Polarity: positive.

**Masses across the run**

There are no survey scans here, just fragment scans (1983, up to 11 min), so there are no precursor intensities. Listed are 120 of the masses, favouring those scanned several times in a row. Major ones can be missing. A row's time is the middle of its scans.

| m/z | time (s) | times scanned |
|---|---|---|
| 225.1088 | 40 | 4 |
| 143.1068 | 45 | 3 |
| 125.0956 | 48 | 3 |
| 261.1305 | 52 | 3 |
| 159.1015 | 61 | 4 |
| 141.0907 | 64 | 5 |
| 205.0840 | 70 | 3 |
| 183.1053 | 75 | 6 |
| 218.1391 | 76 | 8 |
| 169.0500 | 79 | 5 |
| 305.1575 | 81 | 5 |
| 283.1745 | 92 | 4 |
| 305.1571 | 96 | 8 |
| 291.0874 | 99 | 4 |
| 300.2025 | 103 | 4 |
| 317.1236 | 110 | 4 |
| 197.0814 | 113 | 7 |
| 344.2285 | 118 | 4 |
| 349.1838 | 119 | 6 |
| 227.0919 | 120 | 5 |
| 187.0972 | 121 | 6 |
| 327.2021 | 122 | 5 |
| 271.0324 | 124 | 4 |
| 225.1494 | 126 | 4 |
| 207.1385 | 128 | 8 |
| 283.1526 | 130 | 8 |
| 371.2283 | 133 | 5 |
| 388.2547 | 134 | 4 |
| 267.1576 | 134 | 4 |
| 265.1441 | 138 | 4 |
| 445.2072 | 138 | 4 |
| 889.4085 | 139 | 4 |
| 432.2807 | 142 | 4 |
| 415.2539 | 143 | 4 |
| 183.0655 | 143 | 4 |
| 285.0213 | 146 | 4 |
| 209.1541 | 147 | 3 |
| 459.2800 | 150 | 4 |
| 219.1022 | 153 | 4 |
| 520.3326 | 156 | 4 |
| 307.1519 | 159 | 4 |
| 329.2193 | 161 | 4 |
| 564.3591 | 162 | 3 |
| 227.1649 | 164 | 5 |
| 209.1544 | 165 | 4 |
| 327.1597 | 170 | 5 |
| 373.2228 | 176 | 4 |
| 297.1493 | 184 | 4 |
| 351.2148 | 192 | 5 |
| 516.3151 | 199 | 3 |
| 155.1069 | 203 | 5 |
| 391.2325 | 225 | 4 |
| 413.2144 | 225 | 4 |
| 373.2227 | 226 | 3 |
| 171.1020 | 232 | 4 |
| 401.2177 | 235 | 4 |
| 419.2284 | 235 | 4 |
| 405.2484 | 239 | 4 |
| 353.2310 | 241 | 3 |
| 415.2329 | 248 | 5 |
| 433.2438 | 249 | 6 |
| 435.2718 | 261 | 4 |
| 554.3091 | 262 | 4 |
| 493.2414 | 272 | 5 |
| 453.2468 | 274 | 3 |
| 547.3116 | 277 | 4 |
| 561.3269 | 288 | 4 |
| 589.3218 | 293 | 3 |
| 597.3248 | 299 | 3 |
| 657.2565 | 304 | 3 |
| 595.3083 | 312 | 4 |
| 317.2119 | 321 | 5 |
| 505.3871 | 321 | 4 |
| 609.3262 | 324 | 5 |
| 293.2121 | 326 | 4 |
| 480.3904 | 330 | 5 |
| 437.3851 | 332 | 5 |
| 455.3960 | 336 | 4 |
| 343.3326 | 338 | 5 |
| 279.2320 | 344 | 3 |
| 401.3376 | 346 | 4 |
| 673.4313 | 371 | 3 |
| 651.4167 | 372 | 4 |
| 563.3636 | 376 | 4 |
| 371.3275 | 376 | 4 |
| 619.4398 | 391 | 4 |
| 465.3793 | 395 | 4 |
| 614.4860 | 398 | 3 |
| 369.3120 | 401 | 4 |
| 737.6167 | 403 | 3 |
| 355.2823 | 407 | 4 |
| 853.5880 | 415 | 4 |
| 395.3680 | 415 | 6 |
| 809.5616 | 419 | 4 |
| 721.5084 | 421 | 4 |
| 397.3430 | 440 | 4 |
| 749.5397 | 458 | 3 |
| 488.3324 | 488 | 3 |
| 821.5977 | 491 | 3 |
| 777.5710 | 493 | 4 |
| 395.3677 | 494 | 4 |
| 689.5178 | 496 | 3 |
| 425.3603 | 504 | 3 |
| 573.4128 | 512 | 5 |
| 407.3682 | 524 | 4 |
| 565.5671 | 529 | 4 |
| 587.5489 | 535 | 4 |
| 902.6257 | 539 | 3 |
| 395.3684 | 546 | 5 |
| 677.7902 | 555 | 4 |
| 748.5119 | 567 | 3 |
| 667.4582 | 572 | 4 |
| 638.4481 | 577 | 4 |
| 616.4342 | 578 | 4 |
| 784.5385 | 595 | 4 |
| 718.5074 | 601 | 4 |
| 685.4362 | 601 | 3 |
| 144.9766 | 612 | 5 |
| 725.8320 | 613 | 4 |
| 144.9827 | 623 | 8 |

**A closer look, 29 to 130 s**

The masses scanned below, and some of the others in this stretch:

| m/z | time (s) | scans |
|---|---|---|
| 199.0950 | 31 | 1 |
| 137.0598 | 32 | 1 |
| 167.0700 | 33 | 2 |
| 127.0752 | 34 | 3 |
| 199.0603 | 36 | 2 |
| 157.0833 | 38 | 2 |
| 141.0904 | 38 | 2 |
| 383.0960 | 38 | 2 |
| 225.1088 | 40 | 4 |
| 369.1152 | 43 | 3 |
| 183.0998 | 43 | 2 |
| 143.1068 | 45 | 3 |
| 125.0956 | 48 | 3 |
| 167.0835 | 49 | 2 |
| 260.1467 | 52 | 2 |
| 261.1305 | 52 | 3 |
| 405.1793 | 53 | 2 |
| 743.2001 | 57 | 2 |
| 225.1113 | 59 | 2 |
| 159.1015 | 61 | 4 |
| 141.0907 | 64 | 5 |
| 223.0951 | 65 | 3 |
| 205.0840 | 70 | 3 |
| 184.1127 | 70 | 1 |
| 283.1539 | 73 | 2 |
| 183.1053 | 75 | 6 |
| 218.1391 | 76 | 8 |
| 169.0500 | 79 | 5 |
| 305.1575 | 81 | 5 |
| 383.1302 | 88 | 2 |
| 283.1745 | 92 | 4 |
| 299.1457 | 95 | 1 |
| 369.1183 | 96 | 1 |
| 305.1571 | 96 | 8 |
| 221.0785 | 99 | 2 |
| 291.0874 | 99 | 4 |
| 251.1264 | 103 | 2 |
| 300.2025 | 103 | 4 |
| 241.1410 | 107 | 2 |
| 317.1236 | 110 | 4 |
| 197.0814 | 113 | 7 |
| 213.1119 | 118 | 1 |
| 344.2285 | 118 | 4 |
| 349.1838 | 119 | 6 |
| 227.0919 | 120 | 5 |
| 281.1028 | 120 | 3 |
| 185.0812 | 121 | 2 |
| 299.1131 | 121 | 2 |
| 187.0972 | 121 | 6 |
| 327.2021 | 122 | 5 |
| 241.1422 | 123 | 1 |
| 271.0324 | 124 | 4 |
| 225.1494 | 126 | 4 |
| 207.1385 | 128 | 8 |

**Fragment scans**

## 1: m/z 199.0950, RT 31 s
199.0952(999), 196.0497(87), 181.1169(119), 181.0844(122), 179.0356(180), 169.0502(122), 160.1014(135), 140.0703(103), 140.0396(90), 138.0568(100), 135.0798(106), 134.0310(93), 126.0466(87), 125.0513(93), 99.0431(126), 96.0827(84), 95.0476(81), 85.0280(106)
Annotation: Ion formula probably C8H16NaO4+. A better scan would help confirm this.

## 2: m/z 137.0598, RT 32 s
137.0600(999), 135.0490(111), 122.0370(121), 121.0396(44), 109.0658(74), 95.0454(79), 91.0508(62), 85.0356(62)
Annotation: C8H9O2+; most likely C8H8O2 as [M+H]+. No structure assigned.

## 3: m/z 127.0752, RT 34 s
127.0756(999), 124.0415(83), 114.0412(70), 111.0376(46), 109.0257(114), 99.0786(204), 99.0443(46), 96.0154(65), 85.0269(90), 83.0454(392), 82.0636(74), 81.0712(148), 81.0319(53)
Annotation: Ion formula C7H11O2+; adduct and structure open. A better scan would help confirm this.

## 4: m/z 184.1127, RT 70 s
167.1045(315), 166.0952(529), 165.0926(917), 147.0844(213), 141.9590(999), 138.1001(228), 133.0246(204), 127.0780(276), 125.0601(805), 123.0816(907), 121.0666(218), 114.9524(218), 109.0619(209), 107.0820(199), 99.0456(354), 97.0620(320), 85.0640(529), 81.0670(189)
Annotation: Unknown.

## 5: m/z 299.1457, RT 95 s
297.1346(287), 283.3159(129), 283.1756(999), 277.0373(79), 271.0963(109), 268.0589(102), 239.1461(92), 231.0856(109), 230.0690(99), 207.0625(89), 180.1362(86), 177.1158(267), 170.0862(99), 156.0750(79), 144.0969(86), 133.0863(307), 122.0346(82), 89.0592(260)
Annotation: Fragments with one fitting formula: 133.0863 C6H13O3+, 122.0346 C5H4N3O+, 89.0592 C4H9O2+.

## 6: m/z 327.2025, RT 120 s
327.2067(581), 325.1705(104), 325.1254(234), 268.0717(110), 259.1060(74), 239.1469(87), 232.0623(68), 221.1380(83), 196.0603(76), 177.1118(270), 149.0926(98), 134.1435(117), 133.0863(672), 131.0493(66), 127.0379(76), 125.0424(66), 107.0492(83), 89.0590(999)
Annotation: Formula candidates: C15H27N4O4+ 0.15; C14H31O8+ 0.12. Fragments with one fitting formula: 133.0863 C6H13O3+, 107.0492 C7H7O+, 89.0590 C4H9O2+.

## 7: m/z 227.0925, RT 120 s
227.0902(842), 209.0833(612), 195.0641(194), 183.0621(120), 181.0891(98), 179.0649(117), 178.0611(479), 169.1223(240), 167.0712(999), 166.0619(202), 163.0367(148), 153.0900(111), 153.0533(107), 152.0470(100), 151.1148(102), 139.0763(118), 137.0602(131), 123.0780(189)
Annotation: Ion formula C11H15O5+; adduct and structure open. A better scan would help confirm this.

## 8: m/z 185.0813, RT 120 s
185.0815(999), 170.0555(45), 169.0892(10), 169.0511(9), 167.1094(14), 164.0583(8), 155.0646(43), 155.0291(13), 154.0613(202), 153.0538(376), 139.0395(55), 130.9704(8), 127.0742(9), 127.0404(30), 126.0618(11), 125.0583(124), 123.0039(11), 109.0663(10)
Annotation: Likely 3,4,5-Trimethoxyphenol, COc1cc(O)cc(OC)c1OC or a close isomer (C9H12O4, [M+H]+). Class: Phenols. A better scan would help confirm this.
Fragment ions: m/z 139.0395 C7H7O3+ loss of C2H6O | m/z 153.0538 C8H9O3+ loss of CH4O | m/z 154.0613 C8H10O3+• | m/z 185.0815 C9H13O4+ precursor
Structure candidates for C9H12O4 [M+H]+, most likely first: 3,4,5-Trimethoxyphenol, COc1cc(O)cc(OC)c1OC 31% | 2,4,5-trimethoxyphenol, COc1cc(OC)c(OC)cc1O 14% | 2,3,5-trimethoxyphenol, COc1cc(O)c(OC)c(OC)c1 4% | 2,4,6-Trimethoxyphenol, COc1cc(OC)c(O)c(OC)c1 4% | none of these 47%

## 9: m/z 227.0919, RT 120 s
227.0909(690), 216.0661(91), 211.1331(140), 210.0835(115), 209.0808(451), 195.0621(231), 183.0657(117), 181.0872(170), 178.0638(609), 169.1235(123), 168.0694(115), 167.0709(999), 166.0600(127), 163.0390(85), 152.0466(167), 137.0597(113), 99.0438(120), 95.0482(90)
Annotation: C11H15O5+; most likely C11H14O5 as [M+H]+. No structure assigned. A better scan would help confirm this.
Fragment ions: m/z 95.0482 C6H7O+ loss of C5H8O4 | m/z 99.0438 C5H7O2+ loss of C6H8O3 | m/z 137.0597 C8H9O2+ loss of C3H6O3 | m/z 152.0466 C8H8O3+• | m/z 163.0390 C9H7O3+ | m/z 167.0709 C9H11O3+ loss of C2H4O2 | m/z 183.0657 C9H11O4+ loss of C2H4O | m/z 209.0808 C11H13O4+ loss of H2O | m/z 227.0909 C11H15O5+ precursor
Structure candidates for C11H14O5 [M+H]+, most likely first: 3-(5-hydroxy-2,3-dimethoxyphenyl)propanoic acid, COc1cc(O)cc(CCC(=O)O)c1OC 17% | Isochlamydosporol, COc1cc(=O)oc2c1C(O)OC(C)C2C 3% | none of these 80%

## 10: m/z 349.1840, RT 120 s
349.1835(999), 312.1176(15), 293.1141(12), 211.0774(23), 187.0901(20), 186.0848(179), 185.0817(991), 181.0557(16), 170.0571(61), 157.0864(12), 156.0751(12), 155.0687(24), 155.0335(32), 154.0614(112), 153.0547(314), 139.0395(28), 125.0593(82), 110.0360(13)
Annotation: Ion formula probably C14H30NaO8+. This ion alone may not settle the call.

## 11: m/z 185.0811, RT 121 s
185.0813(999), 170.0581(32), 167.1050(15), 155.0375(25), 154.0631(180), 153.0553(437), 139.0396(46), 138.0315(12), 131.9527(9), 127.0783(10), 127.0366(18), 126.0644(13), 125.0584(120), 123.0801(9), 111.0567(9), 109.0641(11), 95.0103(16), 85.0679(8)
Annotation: C9H13O4+; most likely C9H12O4 as [M+H]+. No structure assigned. A better scan would help confirm this.
Fragment ions: m/z 139.0396 C7H7O3+ loss of C2H6O | m/z 153.0553 C8H9O3+ loss of CH4O | m/z 154.0631 C8H10O3+• | m/z 185.0813 C9H13O4+ precursor

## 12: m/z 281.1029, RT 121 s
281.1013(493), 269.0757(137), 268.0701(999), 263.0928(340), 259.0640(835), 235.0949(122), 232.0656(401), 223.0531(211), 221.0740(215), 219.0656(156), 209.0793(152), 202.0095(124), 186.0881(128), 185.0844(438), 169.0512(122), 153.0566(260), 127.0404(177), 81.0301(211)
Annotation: Ion formula C14H17O6+; adduct and structure open. A better scan would help confirm this. Much of the strong signal is not assigned to this ion.

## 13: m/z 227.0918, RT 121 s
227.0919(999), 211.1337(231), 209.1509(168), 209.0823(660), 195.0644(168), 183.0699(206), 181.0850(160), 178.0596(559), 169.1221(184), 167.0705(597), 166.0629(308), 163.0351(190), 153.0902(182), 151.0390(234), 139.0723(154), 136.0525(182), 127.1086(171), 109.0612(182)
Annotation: C11H15O5+; most likely C11H14O5 as [M+H]+. No structure assigned.

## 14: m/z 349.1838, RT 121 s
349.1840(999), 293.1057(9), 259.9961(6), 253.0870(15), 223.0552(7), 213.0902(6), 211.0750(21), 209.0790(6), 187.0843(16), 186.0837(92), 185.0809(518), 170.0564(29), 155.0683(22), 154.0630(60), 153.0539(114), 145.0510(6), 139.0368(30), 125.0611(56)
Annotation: [M+Na]+ of C14H30O8; best candidate, uncertain: heptaethylene glycol, OCCOCCOCCOCCOCCOCCOCCO. This ion alone may not settle the call.
Fragment ions: m/z 153.0539 C8H9O3+ | m/z 154.0630 C8H10O3+• | m/z 185.0809 C9H13O4+ | m/z 349.1840 C14H30NaO8+ precursor

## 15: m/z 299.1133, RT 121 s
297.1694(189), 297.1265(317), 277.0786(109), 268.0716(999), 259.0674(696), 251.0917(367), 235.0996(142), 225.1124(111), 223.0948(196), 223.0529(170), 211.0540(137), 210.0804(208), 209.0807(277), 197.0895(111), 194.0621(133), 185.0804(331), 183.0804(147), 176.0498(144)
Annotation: Ion formula probably C14H19O7+. This ion alone may not settle the call. Much of the strong signal is not assigned to this ion.

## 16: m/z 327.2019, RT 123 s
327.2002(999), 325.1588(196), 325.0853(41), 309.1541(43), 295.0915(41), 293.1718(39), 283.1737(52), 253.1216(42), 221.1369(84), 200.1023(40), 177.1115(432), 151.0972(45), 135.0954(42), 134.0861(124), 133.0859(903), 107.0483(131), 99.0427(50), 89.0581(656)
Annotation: Appears at about the same time as scan 14, and together they fit one molecule, C14H30O8, as [M+Na]+ there and [M+H]+ here. Likely heptaethylene glycol, OCCOCCOCCOCCOCCOCCOCCO (C14H30O8, [M+H]+). A better scan would help confirm this.
Fragment ions: m/z 107.0483 C7H7O+ | m/z 133.0859 C6H13O3+ (piece *CCOCCOCCO) | m/z 151.0972 C6H15O4+ (piece *OCCOCCOCCO) | m/z 177.1115 C8H17O4+ (piece *CCOCCOCCOCCO) | m/z 221.1369 C10H21O5+ (piece *CCOCCOCCOCCOCCO) | m/z 283.1737 C12H27O7+ loss of C2H4O | m/z 327.2002 C14H31O8+ precursor
Structure candidates for C14H30O8 [M+H]+, most likely first: heptaethylene glycol, OCCOCCOCCOCCOCCOCCOCCO 72% | none of these 28%

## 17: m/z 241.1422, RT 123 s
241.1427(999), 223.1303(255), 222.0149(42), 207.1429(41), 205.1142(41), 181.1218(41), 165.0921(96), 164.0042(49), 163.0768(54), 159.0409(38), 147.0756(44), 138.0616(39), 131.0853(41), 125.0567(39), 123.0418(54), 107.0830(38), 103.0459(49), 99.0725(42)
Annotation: Precursor loses H2O to 223.1303, C2H4O2 to 181.1218.

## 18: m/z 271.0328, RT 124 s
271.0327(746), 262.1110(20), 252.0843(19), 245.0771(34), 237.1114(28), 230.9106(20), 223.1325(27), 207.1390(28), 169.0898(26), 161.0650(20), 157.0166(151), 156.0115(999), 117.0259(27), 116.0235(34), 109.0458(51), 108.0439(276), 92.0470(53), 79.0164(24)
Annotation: [M+H]+ of C9H10N4O2S2; best candidate, uncertain: sulfamethizole, Cc1nnc(NS(=O)(=O)c2ccc(N)cc2)s1. A better scan would help confirm this.
Fragment ions: m/z 108.0439 C6H6NO+ loss of C3H5N3OS2 | m/z 156.0115 C6H6NO2S+ loss of C3H5N3S | m/z 271.0327 C9H11N4O2S2+ precursor
Structure candidates for C9H10N4O2S2 [M+H]+, most likely first: sulfamethizole, Cc1nnc(NS(=O)(=O)c2ccc(N)cc2)s1 54% | none of these 46%

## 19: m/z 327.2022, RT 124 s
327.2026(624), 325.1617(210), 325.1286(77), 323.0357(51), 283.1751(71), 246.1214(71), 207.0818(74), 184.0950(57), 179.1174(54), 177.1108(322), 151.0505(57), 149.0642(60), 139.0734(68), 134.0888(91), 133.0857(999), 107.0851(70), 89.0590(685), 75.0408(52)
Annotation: Elutes with scan 14, and together they fit one molecule, C14H30O8, as [M+Na]+ there and [M+H]+ here. [M+H]+ of C14H30O8; best candidate, uncertain: heptaethylene glycol, OCCOCCOCCOCCOCCOCCOCCO.
Fragment ions: m/z 89.0590 C4H9O2+ | m/z 107.0851 C8H11+ | m/z 133.0857 C6H13O3+ loss of C8H18O5 | m/z 177.1108 C8H17O4+ loss of C6H14O4 | m/z 283.1751 C12H27O7+ loss of C2H4O | m/z 327.2026 C14H31O8+ precursor
Structure candidates for C14H30O8 [M+H]+, most likely first: heptaethylene glycol, OCCOCCOCCOCCOCCOCCOCCO 58% | none of these 42%

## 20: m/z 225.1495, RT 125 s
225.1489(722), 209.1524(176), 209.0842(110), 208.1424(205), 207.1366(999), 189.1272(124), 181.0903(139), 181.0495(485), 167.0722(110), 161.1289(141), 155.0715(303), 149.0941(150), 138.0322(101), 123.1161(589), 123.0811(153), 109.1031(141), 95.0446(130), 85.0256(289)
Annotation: Ion formula C13H21O3+; adduct and structure open. A better scan would help confirm this.

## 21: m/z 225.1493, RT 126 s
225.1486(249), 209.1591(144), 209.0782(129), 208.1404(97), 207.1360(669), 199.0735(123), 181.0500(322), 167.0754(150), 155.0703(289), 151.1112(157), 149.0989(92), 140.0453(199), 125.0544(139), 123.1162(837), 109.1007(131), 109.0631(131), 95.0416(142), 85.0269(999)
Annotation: Ion formula C13H21O3+; adduct and structure open. A better scan would help confirm this.

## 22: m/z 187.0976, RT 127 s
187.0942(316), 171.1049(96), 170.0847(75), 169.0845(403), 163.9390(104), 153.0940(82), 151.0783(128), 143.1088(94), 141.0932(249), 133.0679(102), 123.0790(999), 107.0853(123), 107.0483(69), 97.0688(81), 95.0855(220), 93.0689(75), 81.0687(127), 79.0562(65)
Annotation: Fragments with one fitting formula: 107.0853 C8H11+, 95.0855 C7H11+.

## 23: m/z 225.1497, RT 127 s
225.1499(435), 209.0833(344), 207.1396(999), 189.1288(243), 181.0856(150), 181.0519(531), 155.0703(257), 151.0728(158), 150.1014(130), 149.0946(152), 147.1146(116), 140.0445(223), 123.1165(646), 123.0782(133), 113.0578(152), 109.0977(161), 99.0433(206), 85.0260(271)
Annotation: Ion formula C13H21O3+; adduct and structure open. A better scan would help confirm this.

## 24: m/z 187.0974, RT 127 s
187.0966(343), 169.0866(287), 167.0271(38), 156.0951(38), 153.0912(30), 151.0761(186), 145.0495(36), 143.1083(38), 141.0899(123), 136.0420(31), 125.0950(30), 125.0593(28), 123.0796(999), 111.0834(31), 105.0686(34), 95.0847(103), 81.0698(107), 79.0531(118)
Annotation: C9H15O4+; most likely C9H14O4 as [M+H]+. No structure assigned. A better scan would help confirm this.
Fragment ions: m/z 79.0531 C6H7+ loss of C3H8O4 | m/z 81.0698 C6H9+ loss of C3H6O4 | m/z 95.0847 C7H11+ loss of C2H4O4 | m/z 123.0796 C8H11O+ loss of CH2O2 + H2O | m/z 141.0899 C8H13O2+ loss of CH2O2 | m/z 187.0966 C9H15O4+ precursor

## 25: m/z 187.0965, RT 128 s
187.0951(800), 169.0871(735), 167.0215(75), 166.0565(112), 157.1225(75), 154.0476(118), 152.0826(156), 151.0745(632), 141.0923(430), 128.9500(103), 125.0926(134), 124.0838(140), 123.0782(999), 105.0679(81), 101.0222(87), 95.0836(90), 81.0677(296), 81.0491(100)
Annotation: Ion formula C9H15O4+; adduct and structure open. A better scan would help confirm this.

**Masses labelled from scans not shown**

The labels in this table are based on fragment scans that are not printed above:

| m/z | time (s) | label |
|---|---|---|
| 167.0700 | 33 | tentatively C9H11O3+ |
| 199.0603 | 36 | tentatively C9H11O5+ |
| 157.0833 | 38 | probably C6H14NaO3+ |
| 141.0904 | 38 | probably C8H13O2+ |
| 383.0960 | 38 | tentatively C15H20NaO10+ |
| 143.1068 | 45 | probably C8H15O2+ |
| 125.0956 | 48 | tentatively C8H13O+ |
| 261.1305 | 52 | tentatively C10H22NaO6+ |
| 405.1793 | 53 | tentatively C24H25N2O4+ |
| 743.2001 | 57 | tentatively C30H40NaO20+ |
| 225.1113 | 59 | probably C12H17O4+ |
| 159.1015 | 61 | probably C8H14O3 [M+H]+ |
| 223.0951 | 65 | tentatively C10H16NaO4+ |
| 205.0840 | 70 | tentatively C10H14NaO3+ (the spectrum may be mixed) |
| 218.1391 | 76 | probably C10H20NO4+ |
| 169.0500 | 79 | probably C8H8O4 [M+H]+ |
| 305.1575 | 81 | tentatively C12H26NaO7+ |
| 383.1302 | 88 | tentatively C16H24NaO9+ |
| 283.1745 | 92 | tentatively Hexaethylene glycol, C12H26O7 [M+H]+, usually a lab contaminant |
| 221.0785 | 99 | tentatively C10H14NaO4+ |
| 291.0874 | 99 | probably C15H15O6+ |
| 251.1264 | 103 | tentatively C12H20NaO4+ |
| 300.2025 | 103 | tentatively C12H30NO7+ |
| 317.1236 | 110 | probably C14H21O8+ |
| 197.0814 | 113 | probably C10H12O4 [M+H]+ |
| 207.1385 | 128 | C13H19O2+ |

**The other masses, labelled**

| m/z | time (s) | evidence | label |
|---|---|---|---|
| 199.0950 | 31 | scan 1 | tentatively C8H16NaO4+ |
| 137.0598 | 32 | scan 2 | probably C8H8O2 [M+H]+ |
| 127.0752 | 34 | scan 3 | probably C7H11O2+ |
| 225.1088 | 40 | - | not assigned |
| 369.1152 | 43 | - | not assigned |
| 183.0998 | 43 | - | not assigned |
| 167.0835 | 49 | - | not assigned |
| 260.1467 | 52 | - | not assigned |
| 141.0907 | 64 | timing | probably [M+H-H2O]+ of the molecule that gives 159.1015 (C8H14O3) |
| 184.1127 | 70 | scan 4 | not assigned |
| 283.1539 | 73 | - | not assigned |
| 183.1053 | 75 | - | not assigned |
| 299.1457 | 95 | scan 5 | not assigned |
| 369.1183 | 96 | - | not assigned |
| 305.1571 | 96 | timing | probably [M+Na]+ of the molecule that gives 283.1745 (tentatively Hexaethylene glycol), usually a lab contaminant |
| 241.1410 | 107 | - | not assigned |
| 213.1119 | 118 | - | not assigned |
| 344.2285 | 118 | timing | probably [M+NH4]+ of the molecule that gives 327.2021 (likely heptaethylene glycol), usually a lab contaminant |
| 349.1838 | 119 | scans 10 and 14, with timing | probably [M+Na]+ of the molecule that gives 327.2021 (likely heptaethylene glycol), usually a lab contaminant |
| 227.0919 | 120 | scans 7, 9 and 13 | probably C11H14O5 [M+H]+ |
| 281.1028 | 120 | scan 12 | probably C14H17O6+ (the spectrum may be mixed) |
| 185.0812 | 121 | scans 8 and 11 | likely 3,4,5-Trimethoxyphenol or an isomer, C9H12O4 [M+H]+ |
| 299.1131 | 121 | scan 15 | tentatively C14H19O7+ (the spectrum may be mixed) |
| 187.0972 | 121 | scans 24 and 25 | probably C9H14O4 [M+H]+ |
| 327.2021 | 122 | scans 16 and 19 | likely heptaethylene glycol, C14H30O8 [M+H]+, usually a lab contaminant |
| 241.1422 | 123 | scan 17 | not assigned |
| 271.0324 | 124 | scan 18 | tentatively sulfamethizole, C9H10N4O2S2 [M+H]+, often an added standard |
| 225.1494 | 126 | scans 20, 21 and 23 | probably C13H21O3+ |

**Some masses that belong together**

- At 61 s, 2 masses probably come from one molecule, C8H14O3: 159.1015 [M+H]+ and 141.0907 [M+H-H2O]+.
- At 92 s, 2 masses probably come from one molecule, tentatively Hexaethylene glycol (C12H26O7), usually a lab contaminant: 283.1745 [M+H]+ and 305.1571 [M+Na]+.
- At 122 s, 3 masses probably come from one molecule, likely heptaethylene glycol (C14H30O8), usually a lab contaminant: 327.2021 [M+H]+, 349.1838 [M+Na]+ and 344.2285 [M+NH4]+.